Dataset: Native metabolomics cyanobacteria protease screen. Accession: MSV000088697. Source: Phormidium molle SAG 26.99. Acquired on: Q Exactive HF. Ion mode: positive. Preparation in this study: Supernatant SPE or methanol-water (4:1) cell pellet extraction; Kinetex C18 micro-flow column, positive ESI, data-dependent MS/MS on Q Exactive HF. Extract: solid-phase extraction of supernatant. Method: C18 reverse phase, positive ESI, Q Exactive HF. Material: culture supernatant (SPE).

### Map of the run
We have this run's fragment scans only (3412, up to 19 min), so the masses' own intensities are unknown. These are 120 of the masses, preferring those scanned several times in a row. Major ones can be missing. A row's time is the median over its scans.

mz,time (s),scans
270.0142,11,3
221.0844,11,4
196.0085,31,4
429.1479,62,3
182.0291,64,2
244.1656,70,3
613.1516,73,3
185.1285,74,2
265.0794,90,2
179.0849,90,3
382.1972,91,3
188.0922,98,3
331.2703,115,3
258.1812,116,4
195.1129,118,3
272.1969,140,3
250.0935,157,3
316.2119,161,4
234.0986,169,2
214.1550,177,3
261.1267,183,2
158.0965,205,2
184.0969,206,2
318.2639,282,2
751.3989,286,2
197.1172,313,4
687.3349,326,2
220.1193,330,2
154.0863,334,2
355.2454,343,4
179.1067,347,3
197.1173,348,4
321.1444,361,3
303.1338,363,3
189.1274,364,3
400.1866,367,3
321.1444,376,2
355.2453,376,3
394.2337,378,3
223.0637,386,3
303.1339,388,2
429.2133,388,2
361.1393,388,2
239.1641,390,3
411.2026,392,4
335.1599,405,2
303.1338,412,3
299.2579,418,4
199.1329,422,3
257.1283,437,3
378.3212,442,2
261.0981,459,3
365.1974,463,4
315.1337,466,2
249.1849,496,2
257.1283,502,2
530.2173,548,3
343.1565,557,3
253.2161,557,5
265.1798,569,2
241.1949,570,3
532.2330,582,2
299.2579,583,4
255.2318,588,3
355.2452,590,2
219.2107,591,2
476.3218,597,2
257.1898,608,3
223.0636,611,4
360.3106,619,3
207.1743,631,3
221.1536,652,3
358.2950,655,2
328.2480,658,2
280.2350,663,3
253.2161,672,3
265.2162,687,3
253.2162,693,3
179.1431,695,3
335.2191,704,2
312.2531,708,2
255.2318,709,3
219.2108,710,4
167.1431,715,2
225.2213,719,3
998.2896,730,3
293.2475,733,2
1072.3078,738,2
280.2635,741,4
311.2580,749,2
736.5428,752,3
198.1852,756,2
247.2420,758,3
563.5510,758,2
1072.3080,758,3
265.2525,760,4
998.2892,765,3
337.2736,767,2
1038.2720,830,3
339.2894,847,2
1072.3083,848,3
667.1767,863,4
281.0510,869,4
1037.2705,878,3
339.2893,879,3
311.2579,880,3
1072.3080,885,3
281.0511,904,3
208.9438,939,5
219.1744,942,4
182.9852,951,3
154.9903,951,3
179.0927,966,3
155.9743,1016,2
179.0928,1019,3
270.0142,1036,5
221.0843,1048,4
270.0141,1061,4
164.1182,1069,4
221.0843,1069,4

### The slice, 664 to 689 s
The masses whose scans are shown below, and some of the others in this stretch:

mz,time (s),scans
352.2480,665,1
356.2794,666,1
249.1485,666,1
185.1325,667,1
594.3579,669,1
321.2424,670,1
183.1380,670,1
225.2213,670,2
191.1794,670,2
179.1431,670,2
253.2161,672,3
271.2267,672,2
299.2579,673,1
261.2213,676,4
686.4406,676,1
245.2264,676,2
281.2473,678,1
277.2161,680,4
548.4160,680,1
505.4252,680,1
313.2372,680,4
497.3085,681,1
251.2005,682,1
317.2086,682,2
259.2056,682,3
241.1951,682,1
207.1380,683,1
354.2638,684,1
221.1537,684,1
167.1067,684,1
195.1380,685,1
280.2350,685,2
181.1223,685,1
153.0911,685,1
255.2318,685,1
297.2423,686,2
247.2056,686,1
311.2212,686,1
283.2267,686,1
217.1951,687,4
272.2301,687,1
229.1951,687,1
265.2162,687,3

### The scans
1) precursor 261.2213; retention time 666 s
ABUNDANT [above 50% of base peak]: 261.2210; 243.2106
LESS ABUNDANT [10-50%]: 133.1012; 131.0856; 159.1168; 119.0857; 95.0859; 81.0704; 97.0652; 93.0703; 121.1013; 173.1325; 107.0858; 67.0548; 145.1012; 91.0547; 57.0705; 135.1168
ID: Composition C18H29O+; not identified further. (p = 1.00). Likely class: Fatty Acyls.
Annotated peaks:
- m/z 261.2210 C18H29O+ precursor
- m/z 243.2106 C18H27+ loss of H2O
- m/z 173.1325 C13H17+ loss of C5H12O
- m/z 159.1168 C12H15+
- m/z 145.1012 C11H13+
- m/z 135.1168 C10H15+
- m/z 133.1012 C10H13+
- m/z 131.0856 C10H11+
- m/z 121.1013 C9H13+
- m/z 119.0857 C9H11+
- m/z 107.0858 C8H11+
- m/z 97.0652 C6H9O+
- m/z 95.0859 C7H11+
- m/z 93.0703 C7H9+
- m/z 91.0547 C7H7+
- m/z 81.0704 C6H9+
- m/z 67.0548 C5H7+
- m/z 57.0705 C4H9+

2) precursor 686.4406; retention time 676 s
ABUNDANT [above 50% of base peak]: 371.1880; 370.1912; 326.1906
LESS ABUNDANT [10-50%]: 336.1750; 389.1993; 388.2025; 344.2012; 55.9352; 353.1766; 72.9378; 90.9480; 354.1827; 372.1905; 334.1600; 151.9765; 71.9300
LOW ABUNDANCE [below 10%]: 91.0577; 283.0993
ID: Candidate ion formulas, none certain: C35H64N3O8S+ 0.37.

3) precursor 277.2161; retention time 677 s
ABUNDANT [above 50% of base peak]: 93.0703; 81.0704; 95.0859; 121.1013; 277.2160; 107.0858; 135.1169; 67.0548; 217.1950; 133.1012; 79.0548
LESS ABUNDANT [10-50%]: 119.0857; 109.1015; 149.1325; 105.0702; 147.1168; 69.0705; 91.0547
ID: Composition C18H29O2+; not identified further. (p = 1.00).
Annotated peaks:
- m/z 277.2160 C18H29O2+ precursor
- m/z 217.1950 C16H25+ loss of C2H4O2
- m/z 149.1325 C11H17+
- m/z 147.1168 C11H15+
- m/z 135.1169 C10H15+
- m/z 133.1012 C10H13+
- m/z 121.1013 C9H13+
- m/z 119.0857 C9H11+
- m/z 109.1015 C8H13+
- m/z 107.0858 C8H11+
- m/z 105.0702 C8H9+
- m/z 95.0859 C7H11+
- m/z 93.0703 C7H9+
- m/z 91.0547 C7H7+
- m/z 81.0704 C6H9+
- m/z 79.0548 C6H7+
- m/z 69.0705 C5H9+
- m/z 67.0548 C5H7+

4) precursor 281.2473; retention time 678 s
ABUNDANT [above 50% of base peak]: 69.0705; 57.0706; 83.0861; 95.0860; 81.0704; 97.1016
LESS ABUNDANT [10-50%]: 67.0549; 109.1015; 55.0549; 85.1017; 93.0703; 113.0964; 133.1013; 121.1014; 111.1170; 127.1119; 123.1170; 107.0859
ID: Composition C18H33O2+; not identified further. (p = 1.00). Likely class: Fatty Acyls.
Annotated peaks:
- m/z 133.1013 C10H13+
- m/z 127.1119 C8H15O+
- m/z 123.1170 C9H15+
- m/z 121.1014 C9H13+
- m/z 113.0964 C7H13O+
- m/z 111.1170 C8H15+
- m/z 109.1015 C8H13+
- m/z 107.0859 C8H11+
- m/z 97.1016 C7H13+
- m/z 95.0860 C7H11+
- m/z 93.0703 C7H9+
- m/z 85.1017 C6H13+
- m/z 83.0861 C6H11+
- m/z 81.0704 C6H9+
- m/z 69.0705 C5H9+
- m/z 67.0549 C5H7+
- m/z 57.0706 C4H9+
- m/z 55.0549 C4H7+

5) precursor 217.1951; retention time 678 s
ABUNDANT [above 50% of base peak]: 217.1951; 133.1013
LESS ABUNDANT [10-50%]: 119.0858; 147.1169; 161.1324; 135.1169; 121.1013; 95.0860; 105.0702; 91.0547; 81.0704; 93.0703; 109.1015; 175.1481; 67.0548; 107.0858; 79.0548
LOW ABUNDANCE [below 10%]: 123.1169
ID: Composition C16H25+; not identified further. (p = 1.00).
Annotated peaks:
- m/z 217.1951 C16H25+ precursor
- m/z 175.1481 C13H19+ loss of C3H6
- m/z 161.1324 C12H17+ loss of C4H8
- m/z 147.1169 C11H15+ loss of C5H10
- m/z 135.1169 C10H15+ loss of C6H10
- m/z 133.1013 C10H13+ loss of C6H12
- m/z 123.1169 C9H15+ loss of C7H10
- m/z 121.1013 C9H13+ loss of C7H12
- m/z 119.0858 C9H11+ loss of C7H14
- m/z 109.1015 C8H13+
- m/z 107.0858 C8H11+
- m/z 105.0702 C8H9+
- m/z 95.0860 C7H11+
- m/z 93.0703 C7H9+
- m/z 91.0547 C7H7+
- m/z 81.0704 C6H9+
- m/z 79.0548 C6H7+
- m/z 67.0548 C5H7+

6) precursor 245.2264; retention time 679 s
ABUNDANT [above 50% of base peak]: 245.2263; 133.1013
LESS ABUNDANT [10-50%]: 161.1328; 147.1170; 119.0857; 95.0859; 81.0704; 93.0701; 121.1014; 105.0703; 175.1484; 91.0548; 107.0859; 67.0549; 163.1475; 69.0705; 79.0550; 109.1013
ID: Composition C18H29+; not identified further. (p = 1.00).
Annotated peaks:
- m/z 245.2263 C18H29+ precursor
- m/z 175.1484 C13H19+ loss of C5H10
- m/z 161.1328 C12H17+ loss of C6H12
- m/z 147.1170 C11H15+ loss of C7H14
- m/z 133.1013 C10H13+
- m/z 121.1014 C9H13+
- m/z 119.0857 C9H11+
- m/z 109.1013 C8H13+
- m/z 107.0859 C8H11+
- m/z 105.0703 C8H9+
- m/z 95.0859 C7H11+
- m/z 93.0701 C7H9+
- m/z 91.0548 C7H7+
- m/z 81.0704 C6H9+
- m/z 79.0550 C6H7+
- m/z 69.0705 C5H9+
- m/z 67.0549 C5H7+

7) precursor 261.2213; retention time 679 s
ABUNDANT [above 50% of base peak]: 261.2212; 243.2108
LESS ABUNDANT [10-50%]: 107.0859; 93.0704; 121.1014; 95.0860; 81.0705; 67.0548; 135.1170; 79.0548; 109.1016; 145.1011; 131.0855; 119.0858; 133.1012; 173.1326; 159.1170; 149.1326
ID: Composition C18H29O+; not identified further. (p = 1.00). Likely class: Fatty Acyls.
Annotated peaks:
- m/z 261.2212 C18H29O+ precursor
- m/z 243.2108 C18H27+ loss of H2O
- m/z 173.1326 C13H17+ loss of C5H12O
- m/z 159.1170 C12H15+
- m/z 149.1326 C11H17+
- m/z 145.1011 C11H13+
- m/z 135.1170 C10H15+
- m/z 133.1012 C10H13+
- m/z 131.0855 C10H11+
- m/z 121.1014 C9H13+
- m/z 119.0858 C9H11+
- m/z 109.1016 C8H13+
- m/z 107.0859 C8H11+
- m/z 95.0860 C7H11+
- m/z 93.0704 C7H9+
- m/z 81.0705 C6H9+
- m/z 79.0548 C6H7+
- m/z 67.0548 C5H7+

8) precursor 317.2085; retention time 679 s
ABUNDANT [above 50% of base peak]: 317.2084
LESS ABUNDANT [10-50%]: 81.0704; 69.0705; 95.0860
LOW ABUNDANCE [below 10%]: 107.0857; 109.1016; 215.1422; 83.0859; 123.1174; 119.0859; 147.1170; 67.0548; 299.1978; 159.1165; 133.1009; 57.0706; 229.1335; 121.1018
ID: Composition C18H30NaO3+; not identified further. This ion alone may not settle the call. (p = 0.98).
Annotated peaks:
- m/z 317.2084 C18H30NaO3+ precursor
- m/z 159.1165 C12H15+
- m/z 147.1170 C11H15+
- m/z 133.1009 C10H13+
- m/z 123.1174 C9H15+
- m/z 121.1018 C9H13+
- m/z 119.0859 C9H11+
- m/z 109.1016 C8H13+
- m/z 107.0857 C8H11+
- m/z 95.0860 C7H11+
- m/z 83.0859 C6H11+
- m/z 81.0704 C6H9+
- m/z 69.0705 C5H9+
- m/z 67.0548 C5H7+
- m/z 57.0706 C4H9+

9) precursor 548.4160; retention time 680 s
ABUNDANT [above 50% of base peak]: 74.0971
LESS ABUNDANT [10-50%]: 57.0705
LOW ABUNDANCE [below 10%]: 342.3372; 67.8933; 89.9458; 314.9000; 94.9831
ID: By mass alone: 74.0971 C4H12N+. Candidate ion formulas, none certain: C29H58NO8+ 0.38.

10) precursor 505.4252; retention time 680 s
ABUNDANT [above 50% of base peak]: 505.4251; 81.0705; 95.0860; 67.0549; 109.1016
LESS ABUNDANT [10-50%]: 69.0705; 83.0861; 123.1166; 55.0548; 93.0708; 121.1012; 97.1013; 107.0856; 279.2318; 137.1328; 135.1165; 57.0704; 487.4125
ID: Composition C32H57O4+; not identified further. (p = 0.98).
Annotated peaks:
- m/z 505.4251 C32H57O4+ precursor
- m/z 279.2318 C18H31O2+
- m/z 137.1328 C10H17+
- m/z 135.1165 C10H15+
- m/z 123.1166 C9H15+
- m/z 121.1012 C9H13+
- m/z 109.1016 C8H13+
- m/z 107.0856 C8H11+
- m/z 97.1013 C7H13+
- m/z 95.0860 C7H11+
- m/z 93.0708 C7H9+
- m/z 83.0861 C6H11+
- m/z 81.0705 C6H9+
- m/z 69.0705 C5H9+
- m/z 67.0549 C5H7+
- m/z 57.0704 C4H9+
- m/z 55.0548 C4H7+

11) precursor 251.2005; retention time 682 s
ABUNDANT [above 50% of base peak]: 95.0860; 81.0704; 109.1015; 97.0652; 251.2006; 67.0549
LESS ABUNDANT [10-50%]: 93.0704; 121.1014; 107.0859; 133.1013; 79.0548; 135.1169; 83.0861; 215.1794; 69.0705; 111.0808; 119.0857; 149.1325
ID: Composition C16H27O2+; not identified further. (p = 1.00). Likely class: Fatty Acyls.
Annotated peaks:
- m/z 251.2006 C16H27O2+ precursor
- m/z 215.1794 C16H23+ loss of 2 H2O
- m/z 149.1325 C11H17+
- m/z 135.1169 C10H15+
- m/z 133.1013 C10H13+
- m/z 121.1014 C9H13+
- m/z 119.0857 C9H11+
- m/z 111.0808 C7H11O+
- m/z 109.1015 C8H13+
- m/z 107.0859 C8H11+
- m/z 97.0652 C6H9O+
- m/z 95.0860 C7H11+
- m/z 93.0704 C7H9+
- m/z 83.0861 C6H11+
- m/z 81.0704 C6H9+
- m/z 79.0548 C6H7+
- m/z 69.0705 C5H9+
- m/z 67.0549 C5H7+

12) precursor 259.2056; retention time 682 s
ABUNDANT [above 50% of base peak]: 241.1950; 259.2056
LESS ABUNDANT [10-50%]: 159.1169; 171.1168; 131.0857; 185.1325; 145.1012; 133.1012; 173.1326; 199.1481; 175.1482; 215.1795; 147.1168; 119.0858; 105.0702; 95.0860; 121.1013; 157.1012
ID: Composition C18H27O+; not identified further. (p = 1.00). Likely class: Fatty Acyls.
Annotated peaks:
- m/z 259.2056 C18H27O+ precursor
- m/z 241.1950 C18H25+ loss of H2O
- m/z 215.1795 C16H23+ loss of C2H4O
- m/z 199.1481 C15H19+ loss of C3H8O
- m/z 185.1325 C14H17+ loss of C4H10O
- m/z 175.1482 C13H19+ loss of C5H8O
- m/z 173.1326 C13H17+ loss of C5H10O
- m/z 171.1168 C13H15+ loss of C5H12O
- m/z 159.1169 C12H15+
- m/z 157.1012 C12H13+
- m/z 147.1168 C11H15+
- m/z 145.1012 C11H13+
- m/z 133.1012 C10H13+
- m/z 131.0857 C10H11+
- m/z 121.1013 C9H13+
- m/z 119.0858 C9H11+
- m/z 105.0702 C8H9+
- m/z 95.0860 C7H11+

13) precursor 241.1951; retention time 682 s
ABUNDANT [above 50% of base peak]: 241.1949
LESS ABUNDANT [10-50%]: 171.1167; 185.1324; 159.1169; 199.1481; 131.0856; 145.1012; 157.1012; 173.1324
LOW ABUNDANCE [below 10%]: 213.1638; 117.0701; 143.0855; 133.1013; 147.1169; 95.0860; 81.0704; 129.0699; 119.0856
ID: Composition C18H25+; not identified further. (p = 0.99).
Annotated peaks:
- m/z 241.1949 C18H25+ precursor
- m/z 213.1638 C16H21+ loss of C2H4
- m/z 199.1481 C15H19+ loss of C3H6
- m/z 185.1324 C14H17+ loss of C4H8
- m/z 173.1324 C13H17+ loss of C5H8
- m/z 171.1167 C13H15+ loss of C5H10
- m/z 159.1169 C12H15+ loss of C6H10
- m/z 157.1012 C12H13+ loss of C6H12
- m/z 147.1169 C11H15+ loss of C7H10
- m/z 145.1012 C11H13+ loss of C7H12
- m/z 143.0855 C11H11+ loss of C7H14
- m/z 133.1013 C10H13+
- m/z 131.0856 C10H11+
- m/z 129.0699 C10H9+
- m/z 119.0856 C9H11+
- m/z 117.0701 C9H9+
- m/z 95.0860 C7H11+
- m/z 81.0704 C6H9+

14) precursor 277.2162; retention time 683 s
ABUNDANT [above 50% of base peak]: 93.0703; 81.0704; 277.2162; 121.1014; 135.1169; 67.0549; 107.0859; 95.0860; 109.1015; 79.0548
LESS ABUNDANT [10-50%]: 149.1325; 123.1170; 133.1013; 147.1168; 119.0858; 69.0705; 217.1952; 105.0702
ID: Composition C18H29O2+; not identified further. (p = 1.00).
Annotated peaks:
- m/z 277.2162 C18H29O2+ precursor
- m/z 217.1952 C16H25+ loss of C2H4O2
- m/z 149.1325 C11H17+
- m/z 147.1168 C11H15+
- m/z 135.1169 C10H15+
- m/z 133.1013 C10H13+
- m/z 123.1170 C9H15+
- m/z 121.1014 C9H13+
- m/z 119.0858 C9H11+
- m/z 109.1015 C8H13+
- m/z 107.0859 C8H11+
- m/z 105.0702 C8H9+
- m/z 95.0860 C7H11+
- m/z 93.0703 C7H9+
- m/z 81.0704 C6H9+
- m/z 79.0548 C6H7+
- m/z 69.0705 C5H9+
- m/z 67.0549 C5H7+

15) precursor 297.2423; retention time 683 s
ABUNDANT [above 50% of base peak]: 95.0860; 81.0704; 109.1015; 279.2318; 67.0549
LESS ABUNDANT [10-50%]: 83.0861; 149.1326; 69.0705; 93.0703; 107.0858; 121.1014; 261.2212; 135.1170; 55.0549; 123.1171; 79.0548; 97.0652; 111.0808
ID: Composition C18H33O3+; not identified further. (p = 1.00).
Annotated peaks:
- m/z 279.2318 C18H31O2+ loss of H2O
- m/z 261.2212 C18H29O+ loss of 2 H2O
- m/z 149.1326 C11H17+
- m/z 135.1170 C10H15+
- m/z 123.1171 C9H15+
- m/z 121.1014 C9H13+
- m/z 111.0808 C7H11O+
- m/z 109.1015 C8H13+
- m/z 107.0858 C8H11+
- m/z 97.0652 C6H9O+
- m/z 95.0860 C7H11+
- m/z 93.0703 C7H9+
- m/z 83.0861 C6H11+
- m/z 81.0704 C6H9+
- m/z 79.0548 C6H7+
- m/z 69.0705 C5H9+
- m/z 67.0549 C5H7+
- m/z 55.0549 C4H7+

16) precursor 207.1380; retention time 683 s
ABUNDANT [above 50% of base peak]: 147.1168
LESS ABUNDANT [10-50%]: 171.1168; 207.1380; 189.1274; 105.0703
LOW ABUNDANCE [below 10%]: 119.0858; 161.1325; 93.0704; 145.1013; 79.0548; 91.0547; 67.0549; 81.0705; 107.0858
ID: Composition C13H19O2+; not identified further. (p = 1.00).
Annotated peaks:
- m/z 207.1380 C13H19O2+ precursor
- m/z 189.1274 C13H17O+ loss of H2O
- m/z 171.1168 C13H15+ loss of 2 H2O
- m/z 161.1325 C12H17+ loss of CH2O2
- m/z 147.1168 C11H15+ loss of C2H4O2
- m/z 145.1013 C11H13+ loss of C2H6O2
- m/z 119.0858 C9H11+ loss of C4H8O2
- m/z 107.0858 C8H11+
- m/z 105.0703 C8H9+
- m/z 93.0704 C7H9+
- m/z 91.0547 C7H7+
- m/z 81.0705 C6H9+
- m/z 79.0548 C6H7+
- m/z 67.0549 C5H7+

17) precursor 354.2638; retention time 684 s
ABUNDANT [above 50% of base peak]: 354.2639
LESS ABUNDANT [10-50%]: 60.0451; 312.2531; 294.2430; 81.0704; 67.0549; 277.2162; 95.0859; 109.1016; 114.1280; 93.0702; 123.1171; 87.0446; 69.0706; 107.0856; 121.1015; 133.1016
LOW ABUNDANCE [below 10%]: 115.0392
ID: Composition C20H36NO4+; not identified further. (p = 1.00).
Annotated peaks:
- m/z 354.2639 C20H36NO4+ precursor
- m/z 294.2430 C18H32NO2+ loss of C2H4O2
- m/z 277.2162 C18H29O2+ loss of C2H7NO2
- m/z 133.1016 C10H13+
- m/z 123.1171 C9H15+
- m/z 121.1015 C9H13+
- m/z 115.0392 C5H7O3+
- m/z 114.1280 C7H16N+
- m/z 109.1016 C8H13+
- m/z 107.0856 C8H11+
- m/z 95.0859 C7H11+
- m/z 93.0702 C7H9+
- m/z 87.0446 C4H7O2+
- m/z 81.0704 C6H9+
- m/z 69.0706 C5H9+
- m/z 67.0549 C5H7+
- m/z 60.0451 C2H6NO+

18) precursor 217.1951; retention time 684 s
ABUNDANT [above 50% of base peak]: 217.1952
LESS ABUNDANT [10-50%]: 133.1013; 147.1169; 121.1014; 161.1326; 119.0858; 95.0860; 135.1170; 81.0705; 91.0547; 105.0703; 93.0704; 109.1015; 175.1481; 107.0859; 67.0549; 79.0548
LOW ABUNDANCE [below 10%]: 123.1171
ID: Composition C16H25+; not identified further. (p = 1.00).
Annotated peaks:
- m/z 217.1952 C16H25+ precursor
- m/z 175.1481 C13H19+ loss of C3H6
- m/z 161.1326 C12H17+ loss of C4H8
- m/z 147.1169 C11H15+ loss of C5H10
- m/z 135.1170 C10H15+ loss of C6H10
- m/z 133.1013 C10H13+ loss of C6H12
- m/z 123.1171 C9H15+ loss of C7H10
- m/z 121.1014 C9H13+ loss of C7H12
- m/z 119.0858 C9H11+ loss of C7H14
- m/z 109.1015 C8H13+
- m/z 107.0859 C8H11+
- m/z 105.0703 C8H9+
- m/z 95.0860 C7H11+
- m/z 93.0704 C7H9+
- m/z 91.0547 C7H7+
- m/z 81.0705 C6H9+
- m/z 79.0548 C6H7+
- m/z 67.0549 C5H7+

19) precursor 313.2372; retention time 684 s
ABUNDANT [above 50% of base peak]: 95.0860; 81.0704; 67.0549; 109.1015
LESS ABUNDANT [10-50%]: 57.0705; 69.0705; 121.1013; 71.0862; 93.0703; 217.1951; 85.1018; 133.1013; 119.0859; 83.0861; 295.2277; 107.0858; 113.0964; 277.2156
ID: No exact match. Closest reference: FA 18:3;O ([M+H]+ 295.2268), shifted by +18.0106 (+H2O). That gives C18H33O4+. Suggests water added: a hydrated form, or a less dehydrated ion of the same compound. The scaffold is a hypothesis.
Annotated peaks:
- m/z 295.2277 C18H31O3+ loss of H2O
- m/z 133.1013 C10H13+
- m/z 121.1013 C9H13+
- m/z 119.0859 C9H11+
- m/z 113.0964 C7H13O+
- m/z 109.1015 C8H13+
- m/z 107.0858 C8H11+
- m/z 95.0860 C7H11+
- m/z 93.0703 C7H9+
- m/z 85.1018 C6H13+
- m/z 83.0861 C6H11+
- m/z 81.0704 C6H9+
- m/z 71.0862 C5H11+
- m/z 69.0705 C5H9+
- m/z 67.0549 C5H7+
- m/z 57.0705 C4H9+

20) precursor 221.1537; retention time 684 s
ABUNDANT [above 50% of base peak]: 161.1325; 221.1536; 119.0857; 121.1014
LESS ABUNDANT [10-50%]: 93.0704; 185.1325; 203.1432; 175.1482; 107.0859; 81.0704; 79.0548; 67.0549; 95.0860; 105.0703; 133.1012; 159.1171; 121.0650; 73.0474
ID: Level 3: related to the [M+H-H2O]+ ion of Walleminone, C=C1CC(O)C(O)C(C)C(=O)CC2C1CC2(C)C, with -CH2 (-14.0157 Da). That gives C14H21O2+. The formula is firmer than the structure.
Annotated peaks:
- m/z 221.1536 C14H21O2+ precursor
- m/z 203.1432 C14H19O+ loss of H2O
- m/z 185.1325 C14H17+ loss of 2 H2O
- m/z 175.1482 C13H19+ loss of CH2O2
- m/z 161.1325 C12H17+ loss of C2H4O2
- m/z 159.1171 C12H15+ loss of C2H6O2
- m/z 133.1012 C10H13+ loss of C4H8O2
- m/z 121.1014 C9H13+
- m/z 121.0650 C8H9O+
- m/z 119.0857 C9H11+
- m/z 107.0859 C8H11+
- m/z 105.0703 C8H9+
- m/z 95.0860 C7H11+
- m/z 93.0704 C7H9+
- m/z 81.0704 C6H9+
- m/z 79.0548 C6H7+
- m/z 67.0549 C5H7+

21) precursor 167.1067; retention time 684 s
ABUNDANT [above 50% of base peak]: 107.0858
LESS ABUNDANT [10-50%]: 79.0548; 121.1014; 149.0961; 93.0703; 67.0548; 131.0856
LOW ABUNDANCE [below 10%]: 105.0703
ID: Composition C10H15O2+; not identified further. (p = 1.00).
Annotated peaks:
- m/z 149.0961 C10H13O+ loss of H2O
- m/z 131.0856 C10H11+ loss of 2 H2O
- m/z 121.1014 C9H13+ loss of CH2O2
- m/z 107.0858 C8H11+ loss of C2H4O2
- m/z 105.0703 C8H9+ loss of C2H6O2
- m/z 93.0703 C7H9+ loss of C3H6O2
- m/z 79.0548 C6H7+ loss of C4H8O2
- m/z 67.0548 C5H7+

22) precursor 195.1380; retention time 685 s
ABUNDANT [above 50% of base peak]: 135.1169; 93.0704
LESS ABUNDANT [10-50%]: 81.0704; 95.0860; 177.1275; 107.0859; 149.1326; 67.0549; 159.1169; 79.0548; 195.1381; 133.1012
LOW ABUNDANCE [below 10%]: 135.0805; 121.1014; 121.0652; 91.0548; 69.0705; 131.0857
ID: Composition C12H19O2+; not identified further. (p = 1.00).
Annotated peaks:
- m/z 195.1381 C12H19O2+ precursor
- m/z 177.1275 C12H17O+ loss of H2O
- m/z 159.1169 C12H15+ loss of 2 H2O
- m/z 149.1326 C11H17+ loss of CH2O2
- m/z 135.1169 C10H15+ loss of C2H4O2
- m/z 135.0805 C9H11O+ loss of C3H8O
- m/z 133.1012 C10H13+ loss of C2H6O2
- m/z 131.0857 C10H11+
- m/z 121.1014 C9H13+ loss of C3H6O2
- m/z 121.0652 C8H9O+ loss of C4H10O
- m/z 107.0859 C8H11+ loss of C4H8O2
- m/z 95.0860 C7H11+
- m/z 93.0704 C7H9+
- m/z 91.0548 C7H7+
- m/z 81.0704 C6H9+
- m/z 79.0548 C6H7+
- m/z 69.0705 C5H9+
- m/z 67.0549 C5H7+

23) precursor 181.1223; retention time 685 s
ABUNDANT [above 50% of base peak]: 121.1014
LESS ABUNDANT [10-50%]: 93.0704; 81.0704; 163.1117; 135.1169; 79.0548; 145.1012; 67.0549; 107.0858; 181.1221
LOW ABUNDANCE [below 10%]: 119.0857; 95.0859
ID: C11H17O2+; most likely C11H16O2 as [M+H]+. No structure assigned. (p = 0.89).
Annotated peaks:
- m/z 181.1221 C11H17O2+ precursor
- m/z 163.1117 C11H15O+ loss of H2O
- m/z 145.1012 C11H13+ loss of 2 H2O
- m/z 135.1169 C10H15+ loss of CH2O2
- m/z 121.1014 C9H13+ loss of C2H4O2
- m/z 119.0857 C9H11+ loss of C2H6O2
- m/z 107.0858 C8H11+ loss of C3H6O2
- m/z 95.0859 C7H11+ loss of C4H6O2
- m/z 93.0704 C7H9+ loss of C4H8O2
- m/z 81.0704 C6H9+
- m/z 79.0548 C6H7+
- m/z 67.0549 C5H7+

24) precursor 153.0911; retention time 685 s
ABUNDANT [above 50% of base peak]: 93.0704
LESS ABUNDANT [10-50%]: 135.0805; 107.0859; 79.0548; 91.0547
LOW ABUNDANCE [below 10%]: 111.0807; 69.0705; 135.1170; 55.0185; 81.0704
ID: Composition C9H13O2+; not identified further. (p = 1.00).
Annotated peaks:
- m/z 135.0805 C9H11O+ loss of H2O
- m/z 111.0807 C7H11O+ loss of C2H2O
- m/z 107.0859 C8H11+ loss of CH2O2
- m/z 93.0704 C7H9+ loss of C2H4O2
- m/z 91.0547 C7H7+ loss of C2H6O2
- m/z 81.0704 C6H9+ loss of C3H4O2
- m/z 79.0548 C6H7+ loss of C3H6O2
- m/z 69.0705 C5H9+ loss of C4H4O2
- m/z 55.0185 C3H3O+ loss of C6H10O

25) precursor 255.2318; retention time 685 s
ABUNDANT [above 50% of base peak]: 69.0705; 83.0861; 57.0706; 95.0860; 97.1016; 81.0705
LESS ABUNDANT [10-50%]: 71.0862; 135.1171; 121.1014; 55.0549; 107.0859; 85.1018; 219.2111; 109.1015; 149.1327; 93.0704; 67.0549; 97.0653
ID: Composition C16H31O2+; not identified further. (p = 1.00). Likely class: Fatty Acyls.
Annotated peaks:
- m/z 219.2111 C16H27+ loss of 2 H2O
- m/z 135.1171 C10H15+
- m/z 121.1014 C9H13+
- m/z 109.1015 C8H13+
- m/z 107.0859 C8H11+
- m/z 97.1016 C7H13+
- m/z 97.0653 C6H9O+
- m/z 95.0860 C7H11+
- m/z 93.0704 C7H9+
- m/z 85.1018 C6H13+
- m/z 83.0861 C6H11+
- m/z 81.0705 C6H9+
- m/z 71.0862 C5H11+
- m/z 69.0705 C5H9+
- m/z 67.0549 C5H7+
- m/z 57.0706 C4H9+
- m/z 55.0549 C4H7+

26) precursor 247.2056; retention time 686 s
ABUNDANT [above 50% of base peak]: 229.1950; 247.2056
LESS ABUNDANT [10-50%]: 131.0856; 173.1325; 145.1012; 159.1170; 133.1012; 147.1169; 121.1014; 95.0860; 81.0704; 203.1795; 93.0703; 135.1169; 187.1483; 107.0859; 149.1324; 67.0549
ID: Composition C17H27O+; not identified further. (p = 1.00).
Annotated peaks:
- m/z 247.2056 C17H27O+ precursor
- m/z 229.1950 C17H25+ loss of H2O
- m/z 203.1795 C15H23+ loss of C2H4O
- m/z 187.1483 C14H19+ loss of C3H8O
- m/z 173.1325 C13H17+ loss of C4H10O
- m/z 159.1170 C12H15+ loss of C5H12O
- m/z 149.1324 C11H17+ loss of C6H10O
- m/z 147.1169 C11H15+
- m/z 145.1012 C11H13+
- m/z 135.1169 C10H15+
- m/z 133.1012 C10H13+
- m/z 131.0856 C10H11+
- m/z 121.1014 C9H13+
- m/z 107.0859 C8H11+
- m/z 95.0860 C7H11+
- m/z 93.0703 C7H9+
- m/z 81.0704 C6H9+
- m/z 67.0549 C5H7+

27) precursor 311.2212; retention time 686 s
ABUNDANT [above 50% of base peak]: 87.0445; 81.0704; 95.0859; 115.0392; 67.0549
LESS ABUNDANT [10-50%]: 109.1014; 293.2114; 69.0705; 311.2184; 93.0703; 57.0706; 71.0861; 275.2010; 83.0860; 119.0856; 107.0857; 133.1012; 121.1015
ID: Composition C18H31O4+; not identified further. (p = 1.00).
Annotated peaks:
- m/z 293.2114 C18H29O3+ loss of H2O
- m/z 275.2010 C18H27O2+ loss of 2 H2O
- m/z 133.1012 C10H13+
- m/z 121.1015 C9H13+
- m/z 119.0856 C9H11+
- m/z 115.0392 C5H7O3+
- m/z 109.1014 C8H13+
- m/z 107.0857 C8H11+
- m/z 95.0859 C7H11+
- m/z 93.0703 C7H9+
- m/z 87.0445 C4H7O2+
- m/z 83.0860 C6H11+
- m/z 81.0704 C6H9+
- m/z 71.0861 C5H11+
- m/z 69.0705 C5H9+
- m/z 67.0549 C5H7+
- m/z 57.0706 C4H9+

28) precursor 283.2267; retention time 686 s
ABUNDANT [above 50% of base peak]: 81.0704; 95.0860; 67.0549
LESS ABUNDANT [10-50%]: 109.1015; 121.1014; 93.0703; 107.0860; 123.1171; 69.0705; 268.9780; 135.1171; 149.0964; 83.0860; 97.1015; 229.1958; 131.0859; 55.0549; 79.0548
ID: Composition C17H31O3+; not identified further. (p = 0.92).
Annotated peaks:
- m/z 229.1958 C17H25+ loss of 3 H2O
- m/z 149.0964 C10H13O+
- m/z 135.1171 C10H15+
- m/z 131.0859 C10H11+
- m/z 123.1171 C9H15+
- m/z 121.1014 C9H13+
- m/z 109.1015 C8H13+
- m/z 107.0860 C8H11+
- m/z 97.1015 C7H13+
- m/z 95.0860 C7H11+
- m/z 93.0703 C7H9+
- m/z 83.0860 C6H11+
- m/z 81.0704 C6H9+
- m/z 79.0548 C6H7+
- m/z 69.0705 C5H9+
- m/z 67.0549 C5H7+
- m/z 55.0549 C4H7+

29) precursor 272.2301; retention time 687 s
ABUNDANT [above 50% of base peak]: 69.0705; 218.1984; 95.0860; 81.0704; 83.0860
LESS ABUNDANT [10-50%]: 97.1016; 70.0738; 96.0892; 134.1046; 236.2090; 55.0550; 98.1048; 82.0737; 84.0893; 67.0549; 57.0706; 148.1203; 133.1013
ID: Losses from the precursor: 2 H2O to 236.2090, 3 H2O to 218.1984. By mass alone: 69.0705 C5H9+, 67.0549 C5H7+.

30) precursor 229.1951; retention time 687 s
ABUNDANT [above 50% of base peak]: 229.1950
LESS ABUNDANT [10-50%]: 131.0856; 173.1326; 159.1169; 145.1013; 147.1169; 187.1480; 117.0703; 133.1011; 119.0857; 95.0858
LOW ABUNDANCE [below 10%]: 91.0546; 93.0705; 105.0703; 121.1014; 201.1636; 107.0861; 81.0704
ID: Composition C17H25+; not identified further. (p = 1.00).
Annotated peaks:
- m/z 229.1950 C17H25+ precursor
- m/z 201.1636 C15H21+ loss of C2H4
- m/z 187.1480 C14H19+ loss of C3H6
- m/z 173.1326 C13H17+ loss of C4H8
- m/z 159.1169 C12H15+ loss of C5H10
- m/z 147.1169 C11H15+ loss of C6H10
- m/z 145.1013 C11H13+ loss of C6H12
- m/z 133.1011 C10H13+ loss of C7H12
- m/z 131.0856 C10H11+ loss of C7H14
- m/z 121.1014 C9H13+
- m/z 119.0857 C9H11+
- m/z 117.0703 C9H9+
- m/z 107.0861 C8H11+
- m/z 105.0703 C8H9+
- m/z 95.0858 C7H11+
- m/z 93.0705 C7H9+
- m/z 91.0546 C7H7+
- m/z 81.0704 C6H9+

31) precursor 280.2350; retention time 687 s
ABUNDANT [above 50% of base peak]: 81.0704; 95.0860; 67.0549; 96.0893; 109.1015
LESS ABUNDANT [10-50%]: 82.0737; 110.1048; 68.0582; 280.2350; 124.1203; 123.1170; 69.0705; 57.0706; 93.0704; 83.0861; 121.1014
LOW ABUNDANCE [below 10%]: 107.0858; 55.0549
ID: Composition C18H31O2+; not identified further. (p = 0.98) Likely class: Fatty Acyls. The selected precursor is its M+1 isotope peak.

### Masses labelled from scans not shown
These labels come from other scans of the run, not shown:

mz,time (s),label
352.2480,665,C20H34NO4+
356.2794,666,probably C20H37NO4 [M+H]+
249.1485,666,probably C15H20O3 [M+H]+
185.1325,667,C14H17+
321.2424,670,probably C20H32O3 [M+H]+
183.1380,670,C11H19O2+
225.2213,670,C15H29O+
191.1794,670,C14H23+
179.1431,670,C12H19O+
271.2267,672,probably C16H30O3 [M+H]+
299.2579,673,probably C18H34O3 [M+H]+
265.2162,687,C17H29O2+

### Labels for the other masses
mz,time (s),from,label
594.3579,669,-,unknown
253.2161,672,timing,probably [M+H-H2O]+ of the molecule that gives 271.2267 (C16H30O3)
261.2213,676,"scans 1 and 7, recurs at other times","C18H29O+ (perhaps background, or a peak's tail)"
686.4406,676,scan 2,unknown
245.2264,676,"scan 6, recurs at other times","C18H29+ (perhaps background, or a peak's tail)"
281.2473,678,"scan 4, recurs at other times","C18H33O2+ (perhaps background, or a peak's tail)"
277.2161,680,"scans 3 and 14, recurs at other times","C18H29O2+ (perhaps background, or a peak's tail)"
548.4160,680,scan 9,unknown
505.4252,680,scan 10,C32H57O4+
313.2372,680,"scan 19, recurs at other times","C18H33O4+ (perhaps background, or a peak's tail)"
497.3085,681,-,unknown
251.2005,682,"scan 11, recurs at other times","C16H27O2+ (perhaps background, or a peak's tail)"
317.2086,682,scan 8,probably C18H30NaO3+
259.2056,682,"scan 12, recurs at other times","C18H27O+ (perhaps background, or a peak's tail)"
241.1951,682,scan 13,C18H25+
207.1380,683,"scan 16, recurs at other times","C13H19O2+ (perhaps background, or a peak's tail)"
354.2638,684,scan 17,C20H36NO4+
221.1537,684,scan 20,C14H21O2+
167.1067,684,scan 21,C10H15O2+
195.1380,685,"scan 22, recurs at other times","C12H19O2+ (perhaps background, or a peak's tail)"
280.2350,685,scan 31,perhaps an isotope peak of C18H31O2+
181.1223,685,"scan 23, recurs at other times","probably C11H16O2 [M+H]+ (perhaps background, or a peak's tail)"
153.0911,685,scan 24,C9H13O2+
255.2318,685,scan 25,C16H31O2+
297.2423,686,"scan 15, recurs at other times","C18H33O3+ (perhaps background, or a peak's tail)"
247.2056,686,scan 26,C17H27O+
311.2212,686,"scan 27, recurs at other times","C18H31O4+ (perhaps background, or a peak's tail)"
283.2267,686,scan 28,C17H31O3+
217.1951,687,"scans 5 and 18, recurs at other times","C16H25+ (perhaps background, or a peak's tail)"
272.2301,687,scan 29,unknown
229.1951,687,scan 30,C17H25+

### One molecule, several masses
- At 672 s, 2 masses probably come from one molecule, C16H30O3: 271.2267 [M+H]+ and 253.2161 [M+H-H2O]+.